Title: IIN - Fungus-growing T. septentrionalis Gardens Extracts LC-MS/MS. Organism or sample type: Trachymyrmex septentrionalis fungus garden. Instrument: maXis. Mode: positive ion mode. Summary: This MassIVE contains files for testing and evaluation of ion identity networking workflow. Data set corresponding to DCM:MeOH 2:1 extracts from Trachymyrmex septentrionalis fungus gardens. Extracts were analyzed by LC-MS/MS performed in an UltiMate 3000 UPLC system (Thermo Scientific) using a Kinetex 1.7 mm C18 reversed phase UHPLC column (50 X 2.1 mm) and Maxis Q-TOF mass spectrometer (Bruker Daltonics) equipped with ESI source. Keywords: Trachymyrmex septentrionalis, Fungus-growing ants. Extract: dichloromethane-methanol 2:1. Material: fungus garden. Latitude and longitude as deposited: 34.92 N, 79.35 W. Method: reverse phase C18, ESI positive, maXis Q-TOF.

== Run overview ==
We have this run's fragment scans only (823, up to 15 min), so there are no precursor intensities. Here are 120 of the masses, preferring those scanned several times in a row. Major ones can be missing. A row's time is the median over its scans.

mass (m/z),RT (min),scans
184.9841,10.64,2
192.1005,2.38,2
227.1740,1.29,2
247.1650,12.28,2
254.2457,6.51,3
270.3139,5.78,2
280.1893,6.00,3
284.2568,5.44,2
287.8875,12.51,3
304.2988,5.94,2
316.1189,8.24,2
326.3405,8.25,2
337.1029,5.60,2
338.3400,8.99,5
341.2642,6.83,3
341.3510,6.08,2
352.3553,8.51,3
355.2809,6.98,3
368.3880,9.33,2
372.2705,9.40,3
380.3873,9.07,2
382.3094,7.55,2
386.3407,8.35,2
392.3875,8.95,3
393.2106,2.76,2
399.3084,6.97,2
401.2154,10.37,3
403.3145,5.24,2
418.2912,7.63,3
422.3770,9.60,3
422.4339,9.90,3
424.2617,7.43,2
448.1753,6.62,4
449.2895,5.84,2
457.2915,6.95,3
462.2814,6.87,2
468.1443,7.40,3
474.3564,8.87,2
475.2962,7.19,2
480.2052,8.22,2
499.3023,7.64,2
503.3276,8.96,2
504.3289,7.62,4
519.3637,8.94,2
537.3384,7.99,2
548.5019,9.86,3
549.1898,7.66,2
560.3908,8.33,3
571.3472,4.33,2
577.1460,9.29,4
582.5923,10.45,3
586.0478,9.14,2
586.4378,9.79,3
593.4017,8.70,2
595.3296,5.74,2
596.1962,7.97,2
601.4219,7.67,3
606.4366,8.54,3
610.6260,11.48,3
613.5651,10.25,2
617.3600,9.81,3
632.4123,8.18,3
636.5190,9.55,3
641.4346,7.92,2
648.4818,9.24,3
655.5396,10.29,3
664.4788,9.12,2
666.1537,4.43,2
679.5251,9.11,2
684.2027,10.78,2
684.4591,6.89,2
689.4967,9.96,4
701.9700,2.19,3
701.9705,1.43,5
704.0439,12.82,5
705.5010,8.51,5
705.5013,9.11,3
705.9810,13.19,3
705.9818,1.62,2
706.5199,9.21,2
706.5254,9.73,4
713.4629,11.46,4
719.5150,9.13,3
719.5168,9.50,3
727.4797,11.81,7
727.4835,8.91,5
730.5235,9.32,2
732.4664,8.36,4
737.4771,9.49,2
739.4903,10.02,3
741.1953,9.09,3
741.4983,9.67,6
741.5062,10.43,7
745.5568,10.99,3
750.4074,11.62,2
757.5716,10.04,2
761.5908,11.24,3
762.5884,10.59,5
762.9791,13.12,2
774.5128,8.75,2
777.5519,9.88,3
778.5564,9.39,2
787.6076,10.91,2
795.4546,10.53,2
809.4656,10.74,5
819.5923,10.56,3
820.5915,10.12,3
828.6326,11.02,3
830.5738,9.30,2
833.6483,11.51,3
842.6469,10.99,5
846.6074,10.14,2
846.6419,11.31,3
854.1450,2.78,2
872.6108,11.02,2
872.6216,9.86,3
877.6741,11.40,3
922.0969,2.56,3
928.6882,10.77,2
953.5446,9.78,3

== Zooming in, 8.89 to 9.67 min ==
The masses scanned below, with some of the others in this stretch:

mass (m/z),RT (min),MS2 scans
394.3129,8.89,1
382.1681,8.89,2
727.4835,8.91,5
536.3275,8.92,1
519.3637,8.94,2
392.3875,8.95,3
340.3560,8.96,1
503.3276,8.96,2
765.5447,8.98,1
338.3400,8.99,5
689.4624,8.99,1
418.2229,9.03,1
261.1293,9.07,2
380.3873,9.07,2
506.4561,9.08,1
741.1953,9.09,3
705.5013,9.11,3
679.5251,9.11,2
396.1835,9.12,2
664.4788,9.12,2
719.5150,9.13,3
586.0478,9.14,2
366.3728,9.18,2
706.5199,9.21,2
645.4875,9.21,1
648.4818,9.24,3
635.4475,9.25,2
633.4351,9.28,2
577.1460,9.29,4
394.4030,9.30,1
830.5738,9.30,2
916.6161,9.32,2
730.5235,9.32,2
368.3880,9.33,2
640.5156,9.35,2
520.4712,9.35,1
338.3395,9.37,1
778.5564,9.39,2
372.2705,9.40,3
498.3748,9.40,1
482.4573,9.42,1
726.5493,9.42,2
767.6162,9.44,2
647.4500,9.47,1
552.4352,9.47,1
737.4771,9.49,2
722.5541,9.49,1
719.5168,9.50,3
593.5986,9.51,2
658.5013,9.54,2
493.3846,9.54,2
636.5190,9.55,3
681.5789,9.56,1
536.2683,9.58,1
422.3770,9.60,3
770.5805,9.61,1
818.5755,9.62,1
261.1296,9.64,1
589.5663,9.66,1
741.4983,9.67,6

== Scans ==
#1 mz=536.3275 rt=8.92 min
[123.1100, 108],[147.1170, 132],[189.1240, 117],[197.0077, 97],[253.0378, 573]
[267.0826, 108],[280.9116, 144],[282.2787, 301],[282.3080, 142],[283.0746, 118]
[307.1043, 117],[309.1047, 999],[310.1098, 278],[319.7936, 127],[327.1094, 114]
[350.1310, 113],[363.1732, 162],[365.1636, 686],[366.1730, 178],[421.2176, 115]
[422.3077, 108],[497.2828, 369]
Small ions: 147.1170 C11H15+. Formula candidates: C35H42N3O2+ 0.11.

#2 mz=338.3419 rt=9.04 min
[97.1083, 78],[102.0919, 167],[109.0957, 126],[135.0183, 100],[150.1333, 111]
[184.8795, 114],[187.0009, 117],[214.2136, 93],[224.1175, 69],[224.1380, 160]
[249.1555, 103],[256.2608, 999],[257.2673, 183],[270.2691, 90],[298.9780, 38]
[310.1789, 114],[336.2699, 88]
Ion formula probably C22H44NO+. Much of the strong signal is not assigned to this ion.

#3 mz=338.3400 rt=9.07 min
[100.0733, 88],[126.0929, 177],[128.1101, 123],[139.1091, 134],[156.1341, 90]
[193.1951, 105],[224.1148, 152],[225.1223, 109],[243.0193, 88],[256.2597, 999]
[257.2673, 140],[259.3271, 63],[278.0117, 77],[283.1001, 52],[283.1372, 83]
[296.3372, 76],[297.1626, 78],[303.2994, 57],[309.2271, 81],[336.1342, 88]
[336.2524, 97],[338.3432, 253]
Ion formula probably C22H44NO+. Much of the strong signal is not assigned to this ion.

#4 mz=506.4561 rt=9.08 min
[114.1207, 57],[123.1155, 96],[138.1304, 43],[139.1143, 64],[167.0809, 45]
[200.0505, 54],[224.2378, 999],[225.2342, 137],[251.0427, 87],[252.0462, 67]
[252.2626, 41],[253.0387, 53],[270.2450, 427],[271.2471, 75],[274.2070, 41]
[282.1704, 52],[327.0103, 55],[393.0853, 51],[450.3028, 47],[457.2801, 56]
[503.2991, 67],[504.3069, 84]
Ion formula probably C32H60NO3+. (p = 0.80).
Annotated peaks:
123.1155 = C9H15+
224.2378 = C15H30N+

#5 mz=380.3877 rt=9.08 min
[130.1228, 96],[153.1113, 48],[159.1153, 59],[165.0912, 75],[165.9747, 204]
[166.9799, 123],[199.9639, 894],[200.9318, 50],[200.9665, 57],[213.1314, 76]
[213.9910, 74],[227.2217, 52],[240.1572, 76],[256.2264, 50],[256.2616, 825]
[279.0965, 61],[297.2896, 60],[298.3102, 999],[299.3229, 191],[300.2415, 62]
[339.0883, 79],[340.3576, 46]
C25H50NO+; most likely C25H49NO as [M+H]+. No structure assigned. (p = 0.74).
Annotated peaks:
130.1228 = C7H16NO+
256.2616 = C16H34NO+
298.3102 = C19H40NO+ (loss of C6H10)
340.3576 = C22H46NO+ (loss of C3H4)
Possible structures for C25H49NO [M+H]+ (probability):
CCCCCCCCCCCCCCCC(=O)N(C(C)C)C1CCCCC1 (in silico) 16%
none of these 84%

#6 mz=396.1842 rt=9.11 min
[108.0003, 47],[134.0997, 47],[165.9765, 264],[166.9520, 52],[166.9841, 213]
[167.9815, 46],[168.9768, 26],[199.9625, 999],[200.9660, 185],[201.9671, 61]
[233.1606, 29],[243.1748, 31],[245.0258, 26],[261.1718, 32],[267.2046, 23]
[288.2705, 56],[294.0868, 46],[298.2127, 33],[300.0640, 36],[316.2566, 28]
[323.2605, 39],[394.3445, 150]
Ion formula probably C21H34NS3+. A better scan would help confirm this.

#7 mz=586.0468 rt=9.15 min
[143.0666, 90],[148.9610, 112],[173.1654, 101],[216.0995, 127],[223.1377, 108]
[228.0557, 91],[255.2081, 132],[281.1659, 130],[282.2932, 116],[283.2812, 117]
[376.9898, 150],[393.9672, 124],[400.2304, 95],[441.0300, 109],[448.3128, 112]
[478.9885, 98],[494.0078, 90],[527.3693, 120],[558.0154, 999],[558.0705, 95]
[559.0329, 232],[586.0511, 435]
Losses from the precursor: HCN to 559.0329, C2H4 to 558.0154.

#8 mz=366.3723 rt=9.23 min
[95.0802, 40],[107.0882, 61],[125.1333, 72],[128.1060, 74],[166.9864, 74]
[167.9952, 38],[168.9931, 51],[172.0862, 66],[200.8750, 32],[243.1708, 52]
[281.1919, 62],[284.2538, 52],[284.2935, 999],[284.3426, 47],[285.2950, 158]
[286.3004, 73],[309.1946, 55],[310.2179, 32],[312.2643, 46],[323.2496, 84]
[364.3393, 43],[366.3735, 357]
Likely N-cyclohexyloctadecanamide, CCCCCCCCCCCCCCCCCC(=O)NC1CCCCC1 or a close isomer (C24H47NO, [M+H]+). A better scan would help confirm this. (p = 0.73).
Annotated peaks:
125.1333 = C9H17+
128.1060 = C7H14NO+
284.2935 = C18H38NO+ (loss of C6H10)
366.3735 = precursor

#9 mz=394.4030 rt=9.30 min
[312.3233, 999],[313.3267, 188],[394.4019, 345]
C26H52NO+; most likely C26H51NO as [M+H]+. No structure assigned. (p = 0.94). Class: Fatty Acyls.
Annotated peaks:
312.3233 = C20H42NO+ (loss of C6H10)
394.4019 = precursor
Possible structures for C26H51NO [M+H]+ (probability):
CCCCCCCCCCCCCCCCCCCC(=O)NC1CCCCC1 (in silico) 17%
none of these 83%

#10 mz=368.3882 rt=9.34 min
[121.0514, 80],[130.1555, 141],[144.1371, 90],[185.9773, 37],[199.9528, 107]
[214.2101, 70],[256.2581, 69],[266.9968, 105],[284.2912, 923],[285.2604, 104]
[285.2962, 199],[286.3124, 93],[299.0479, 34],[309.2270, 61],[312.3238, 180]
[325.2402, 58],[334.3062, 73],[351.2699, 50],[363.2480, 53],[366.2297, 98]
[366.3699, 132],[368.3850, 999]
Composition C24H50NO+; not identified further. A better scan would help confirm this. Much of the strong signal is not assigned to this ion.

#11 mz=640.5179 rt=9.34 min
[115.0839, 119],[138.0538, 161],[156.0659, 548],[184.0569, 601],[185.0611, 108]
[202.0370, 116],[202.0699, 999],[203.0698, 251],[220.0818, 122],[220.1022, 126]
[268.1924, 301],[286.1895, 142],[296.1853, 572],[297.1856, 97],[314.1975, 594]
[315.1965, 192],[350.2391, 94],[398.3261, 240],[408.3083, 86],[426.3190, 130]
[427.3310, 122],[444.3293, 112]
Ion formula probably C37H70NO7+. A better scan would help confirm this. (p = 0.83).
Annotated peaks:
156.0659 = C7H10NO3+
202.0699 = C8H12NO5+
203.0698 = C12H11O3+
220.0818 = C8H14NO6+
268.1924 = C15H26NO3+
296.1853 = C16H26NO4+
297.1856 = C20H25O2+
314.1975 = C16H28NO5+
315.1965 = C20H27O3+
398.3261 = C23H44NO4+
408.3083 = C24H42NO4+
426.3190 = C24H44NO5+
444.3293 = C24H46NO6+

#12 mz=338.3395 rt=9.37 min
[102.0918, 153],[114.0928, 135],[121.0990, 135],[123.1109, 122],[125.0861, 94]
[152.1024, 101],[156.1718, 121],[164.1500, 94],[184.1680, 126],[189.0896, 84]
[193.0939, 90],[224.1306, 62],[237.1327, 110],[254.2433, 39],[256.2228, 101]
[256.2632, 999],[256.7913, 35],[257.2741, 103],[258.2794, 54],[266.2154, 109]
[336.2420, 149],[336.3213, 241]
Ion formula probably C22H44NO+.

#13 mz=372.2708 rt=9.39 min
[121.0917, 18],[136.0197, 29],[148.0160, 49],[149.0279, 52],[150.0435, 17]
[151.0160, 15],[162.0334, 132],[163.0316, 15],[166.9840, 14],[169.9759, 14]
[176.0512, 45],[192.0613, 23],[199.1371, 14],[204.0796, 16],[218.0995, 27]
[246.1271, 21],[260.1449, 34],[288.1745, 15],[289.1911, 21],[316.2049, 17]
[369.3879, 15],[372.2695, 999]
Ion formula probably C24H38NS+.

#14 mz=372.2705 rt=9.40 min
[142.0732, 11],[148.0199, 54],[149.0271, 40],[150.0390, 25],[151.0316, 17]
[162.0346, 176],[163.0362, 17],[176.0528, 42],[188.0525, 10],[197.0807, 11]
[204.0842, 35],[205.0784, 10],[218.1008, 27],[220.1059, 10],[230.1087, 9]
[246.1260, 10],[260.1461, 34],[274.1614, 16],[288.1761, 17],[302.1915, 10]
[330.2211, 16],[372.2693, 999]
Composition C24H38NS+; not identified further.

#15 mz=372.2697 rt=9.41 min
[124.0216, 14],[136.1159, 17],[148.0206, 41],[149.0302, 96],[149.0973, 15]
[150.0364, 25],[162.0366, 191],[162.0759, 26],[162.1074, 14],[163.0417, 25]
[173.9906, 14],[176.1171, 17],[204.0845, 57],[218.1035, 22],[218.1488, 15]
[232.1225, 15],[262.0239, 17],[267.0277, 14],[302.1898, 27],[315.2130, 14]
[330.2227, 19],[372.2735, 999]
Likely 2-[(Z)-heptadec-8-enyl]-1,3-benzothiazole, CCCCCCCCC=CCCCCCCCc1nc2ccccc2s1 or a close isomer (C24H37NS, [M+H]+). (p = 0.71). Class: Benzothiazoles. A better scan would help confirm this.
Annotated peaks:
124.0216 = C6H6NS+
148.0206 = C8H6NS+
162.0366 = C9H8NS+
204.0845 = C12H14NS+
315.2130 = C21H31S+ (loss of C3H7N)
330.2227 = C21H32NS+ (loss of C3H6)
372.2735 = precursor

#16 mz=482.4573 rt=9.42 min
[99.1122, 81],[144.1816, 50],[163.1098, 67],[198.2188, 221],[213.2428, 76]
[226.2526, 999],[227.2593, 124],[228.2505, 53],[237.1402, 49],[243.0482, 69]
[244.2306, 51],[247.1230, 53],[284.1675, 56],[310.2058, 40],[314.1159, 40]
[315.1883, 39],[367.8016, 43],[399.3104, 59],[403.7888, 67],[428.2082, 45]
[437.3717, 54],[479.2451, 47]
C30H60NO3+; most likely C30H59NO3 as [M+H]+. No structure assigned. A better scan would help confirm this. (p = 0.76).
Annotated peaks:
226.2526 = C15H32N+
Possible structures for C30H59NO3 [M+H]+ (probability):
CCCCCCCCCCCCCCCC(=O)NC(CCCCCCCCCCCC)C(=O)O (in silico) 13%
none of these 87%

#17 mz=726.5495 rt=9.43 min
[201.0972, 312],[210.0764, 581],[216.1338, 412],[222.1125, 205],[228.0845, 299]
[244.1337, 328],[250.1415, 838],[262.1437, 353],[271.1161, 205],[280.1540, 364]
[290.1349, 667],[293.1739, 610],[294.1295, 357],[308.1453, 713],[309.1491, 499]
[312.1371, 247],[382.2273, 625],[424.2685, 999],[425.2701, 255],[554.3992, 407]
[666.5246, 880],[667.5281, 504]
Ion formula probably C41H76NO9+. A better scan would help confirm this. (p = 0.83).
Annotated peaks:
210.0764 = C10H12NO4+
222.1125 = C12H16NO3+
244.1337 = C15H18NO2+
262.1437 = C15H20NO3+
271.1161 = C13H19O6+
280.1540 = C15H22NO4+
293.1739 = C17H25O4+
309.1491 = C20H21O3+
424.2685 = C23H38NO6+
666.5246 = C39H72NO7+ (loss of C2H4O2)

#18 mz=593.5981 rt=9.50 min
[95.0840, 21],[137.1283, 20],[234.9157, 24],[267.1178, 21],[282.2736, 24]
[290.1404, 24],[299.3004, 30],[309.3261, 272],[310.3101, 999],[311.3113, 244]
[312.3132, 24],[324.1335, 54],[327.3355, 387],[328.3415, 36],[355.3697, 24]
Likely CCCCCCCCCCCCCCCCCC(=O)NCCNC(=O)CCCCCCCCCCCCCCCCC or a close isomer (C38H76N2O2, [M+H]+). (p = 0.73).
Annotated peaks:
309.3261 = C20H41N2+
310.3101 = C20H40NO+
327.3355 = C20H43N2O+

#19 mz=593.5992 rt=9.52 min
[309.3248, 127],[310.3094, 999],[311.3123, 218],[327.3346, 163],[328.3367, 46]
C38H77N2O2+; most likely C38H76N2O2 as [M+H]+. No structure assigned. A better scan would help confirm this. (p = 0.71).
Annotated peaks:
309.3248 = C20H41N2+
310.3094 = C20H40NO+
327.3346 = C20H43N2O+
Possible structures for C38H76N2O2 [M+H]+ (probability):
CCCCCCCCCCCCCCCCCC(=O)NCCNC(=O)CCCCCCCCCCCCCCCCC 31%
CC(C)CCCCCCCCCCCCCCC(=O)NCCNC(=O)CCCCCCCCCCCCCCC(C)C 5%
none of these 64%

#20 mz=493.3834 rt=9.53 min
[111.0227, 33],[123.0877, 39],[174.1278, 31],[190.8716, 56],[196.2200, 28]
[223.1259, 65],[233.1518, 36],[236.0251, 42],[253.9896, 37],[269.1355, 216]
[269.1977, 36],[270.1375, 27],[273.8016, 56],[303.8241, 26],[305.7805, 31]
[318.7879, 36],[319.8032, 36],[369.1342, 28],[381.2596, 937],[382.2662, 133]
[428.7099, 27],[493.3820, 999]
C28H54NaO5+; most likely C28H54O5 as [M+Na]+. No structure assigned. (p = 0.79).
Annotated peaks:
269.1355 = C12H22NaO5+
381.2596 = C20H38NaO5+
493.3820 = precursor
Possible structures for C28H54O5 [M+Na]+ (probability):
2-ethylhexyl 6-[6-(2-ethylhexoxy)-6-oxohexoxy]hexanoate, CCCCC(CC)COC(=O)CCCCCOCCCCCC(=O)OCC(CC)CCCC 21%
CCCCC(CC)COC(=O)CC(OCC(CC)CCCC)C(=O)OCC(CC)CCCC (in silico) 3%
none of these 76%

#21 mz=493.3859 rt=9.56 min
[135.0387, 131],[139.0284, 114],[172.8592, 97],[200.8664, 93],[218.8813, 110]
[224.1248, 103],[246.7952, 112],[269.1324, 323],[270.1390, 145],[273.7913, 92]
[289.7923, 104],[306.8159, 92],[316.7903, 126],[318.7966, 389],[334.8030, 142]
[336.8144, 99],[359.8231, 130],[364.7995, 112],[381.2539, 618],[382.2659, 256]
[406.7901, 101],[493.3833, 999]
Ion formula probably C28H54NaO5+. A better scan would help confirm this. Much of the strong signal is not assigned to this ion.

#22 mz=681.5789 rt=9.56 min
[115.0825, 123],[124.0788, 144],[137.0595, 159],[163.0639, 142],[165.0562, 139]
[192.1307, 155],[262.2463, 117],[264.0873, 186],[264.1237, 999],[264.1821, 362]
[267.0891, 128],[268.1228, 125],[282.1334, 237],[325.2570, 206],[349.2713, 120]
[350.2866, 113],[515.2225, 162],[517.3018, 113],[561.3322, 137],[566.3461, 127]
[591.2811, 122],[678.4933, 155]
Ion formula probably C40H77N2O6+. A better scan would help confirm this.

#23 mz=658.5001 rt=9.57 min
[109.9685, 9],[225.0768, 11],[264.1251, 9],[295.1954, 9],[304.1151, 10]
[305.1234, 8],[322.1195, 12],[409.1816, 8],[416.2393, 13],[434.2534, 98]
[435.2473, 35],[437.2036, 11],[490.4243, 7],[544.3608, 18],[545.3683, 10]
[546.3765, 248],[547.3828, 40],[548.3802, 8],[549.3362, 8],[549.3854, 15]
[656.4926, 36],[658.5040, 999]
Formula candidates: C40H68NO6+ 0.16.

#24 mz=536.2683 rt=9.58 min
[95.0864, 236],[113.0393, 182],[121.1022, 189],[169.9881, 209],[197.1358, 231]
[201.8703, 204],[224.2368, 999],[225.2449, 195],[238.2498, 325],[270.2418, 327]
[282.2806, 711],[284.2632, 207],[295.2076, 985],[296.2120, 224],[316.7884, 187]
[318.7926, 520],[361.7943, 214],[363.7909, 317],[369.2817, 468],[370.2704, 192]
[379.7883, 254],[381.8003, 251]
Small ions: 121.1022 C9H13+, 113.0393 C9H5+, 95.0864 C7H11+.

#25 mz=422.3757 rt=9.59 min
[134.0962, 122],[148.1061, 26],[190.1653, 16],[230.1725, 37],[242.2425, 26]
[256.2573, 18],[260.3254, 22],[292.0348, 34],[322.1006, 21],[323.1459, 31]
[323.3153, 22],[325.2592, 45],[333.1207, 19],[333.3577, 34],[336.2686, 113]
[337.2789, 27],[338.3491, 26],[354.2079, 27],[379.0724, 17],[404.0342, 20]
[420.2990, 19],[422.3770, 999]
Ion formula probably C30H48N+. A better scan would help confirm this.

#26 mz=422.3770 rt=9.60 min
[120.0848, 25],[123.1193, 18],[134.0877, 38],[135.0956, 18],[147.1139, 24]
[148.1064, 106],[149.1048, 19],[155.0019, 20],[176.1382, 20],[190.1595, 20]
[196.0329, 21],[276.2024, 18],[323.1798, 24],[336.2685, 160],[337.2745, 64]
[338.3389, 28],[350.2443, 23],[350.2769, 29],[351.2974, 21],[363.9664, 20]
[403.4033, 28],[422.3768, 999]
Ion formula probably C30H48N+.

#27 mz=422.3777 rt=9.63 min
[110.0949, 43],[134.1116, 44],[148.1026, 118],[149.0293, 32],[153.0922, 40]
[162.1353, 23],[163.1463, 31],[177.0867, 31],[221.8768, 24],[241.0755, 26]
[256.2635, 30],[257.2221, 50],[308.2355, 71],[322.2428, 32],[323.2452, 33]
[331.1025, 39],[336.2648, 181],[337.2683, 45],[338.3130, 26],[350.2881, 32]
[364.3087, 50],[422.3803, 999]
Ion formula probably C30H48N+. A better scan would help confirm this.

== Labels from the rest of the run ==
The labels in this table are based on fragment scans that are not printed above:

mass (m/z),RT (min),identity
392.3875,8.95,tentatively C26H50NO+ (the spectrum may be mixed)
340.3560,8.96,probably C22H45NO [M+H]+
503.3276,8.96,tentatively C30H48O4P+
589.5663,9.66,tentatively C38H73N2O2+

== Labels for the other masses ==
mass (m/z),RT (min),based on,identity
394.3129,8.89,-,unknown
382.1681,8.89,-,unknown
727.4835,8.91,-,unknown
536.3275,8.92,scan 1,unknown
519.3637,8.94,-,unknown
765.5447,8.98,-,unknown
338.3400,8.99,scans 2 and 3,tentatively C22H44NO+ (the spectrum may be mixed)
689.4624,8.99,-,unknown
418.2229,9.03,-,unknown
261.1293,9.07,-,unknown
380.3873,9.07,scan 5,probably C25H49NO [M+H]+
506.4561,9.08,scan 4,tentatively C32H60NO3+
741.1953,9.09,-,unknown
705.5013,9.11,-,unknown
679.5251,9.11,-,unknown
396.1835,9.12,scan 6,tentatively C21H34NS3+
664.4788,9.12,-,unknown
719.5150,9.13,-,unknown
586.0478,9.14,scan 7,unknown
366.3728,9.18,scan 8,"likely N-cyclohexyloctadecanamide or an isomer, C24H47NO [M+H]+, usually a lab contaminant"
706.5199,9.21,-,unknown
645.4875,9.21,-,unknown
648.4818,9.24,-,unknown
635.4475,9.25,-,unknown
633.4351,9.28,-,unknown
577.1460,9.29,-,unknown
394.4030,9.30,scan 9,probably C26H51NO [M+H]+
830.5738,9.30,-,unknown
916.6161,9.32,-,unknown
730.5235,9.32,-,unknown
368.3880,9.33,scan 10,probably C24H50NO+ (the spectrum may be mixed)
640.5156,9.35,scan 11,tentatively C37H70NO7+
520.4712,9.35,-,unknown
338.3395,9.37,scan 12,tentatively C22H44NO+
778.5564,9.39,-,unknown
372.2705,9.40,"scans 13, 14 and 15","likely 2-[(Z)-heptadec-8-enyl]-1,3-benzothiazole or an isomer, C24H37NS [M+H]+, usually a lab contaminant"
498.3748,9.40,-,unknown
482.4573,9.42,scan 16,probably C30H59NO3 [M+H]+
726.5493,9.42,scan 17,tentatively C41H76NO9+
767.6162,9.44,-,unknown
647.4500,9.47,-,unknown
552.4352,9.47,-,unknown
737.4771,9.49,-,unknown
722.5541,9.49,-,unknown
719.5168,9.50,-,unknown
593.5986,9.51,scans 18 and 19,"likely CCCCCCCCCCCCCCCCCC(=O)NCCNC(=O)CCCCCCCCCCCCCCCCC or an isomer, C38H76N2O2 [M+H]+, usually a lab contaminant"
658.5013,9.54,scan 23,unknown
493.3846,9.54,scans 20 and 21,probably C28H54O5 [M+Na]+
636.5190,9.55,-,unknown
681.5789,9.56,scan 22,tentatively C40H77N2O6+
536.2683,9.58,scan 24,unknown
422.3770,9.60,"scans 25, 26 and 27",tentatively C30H48N+
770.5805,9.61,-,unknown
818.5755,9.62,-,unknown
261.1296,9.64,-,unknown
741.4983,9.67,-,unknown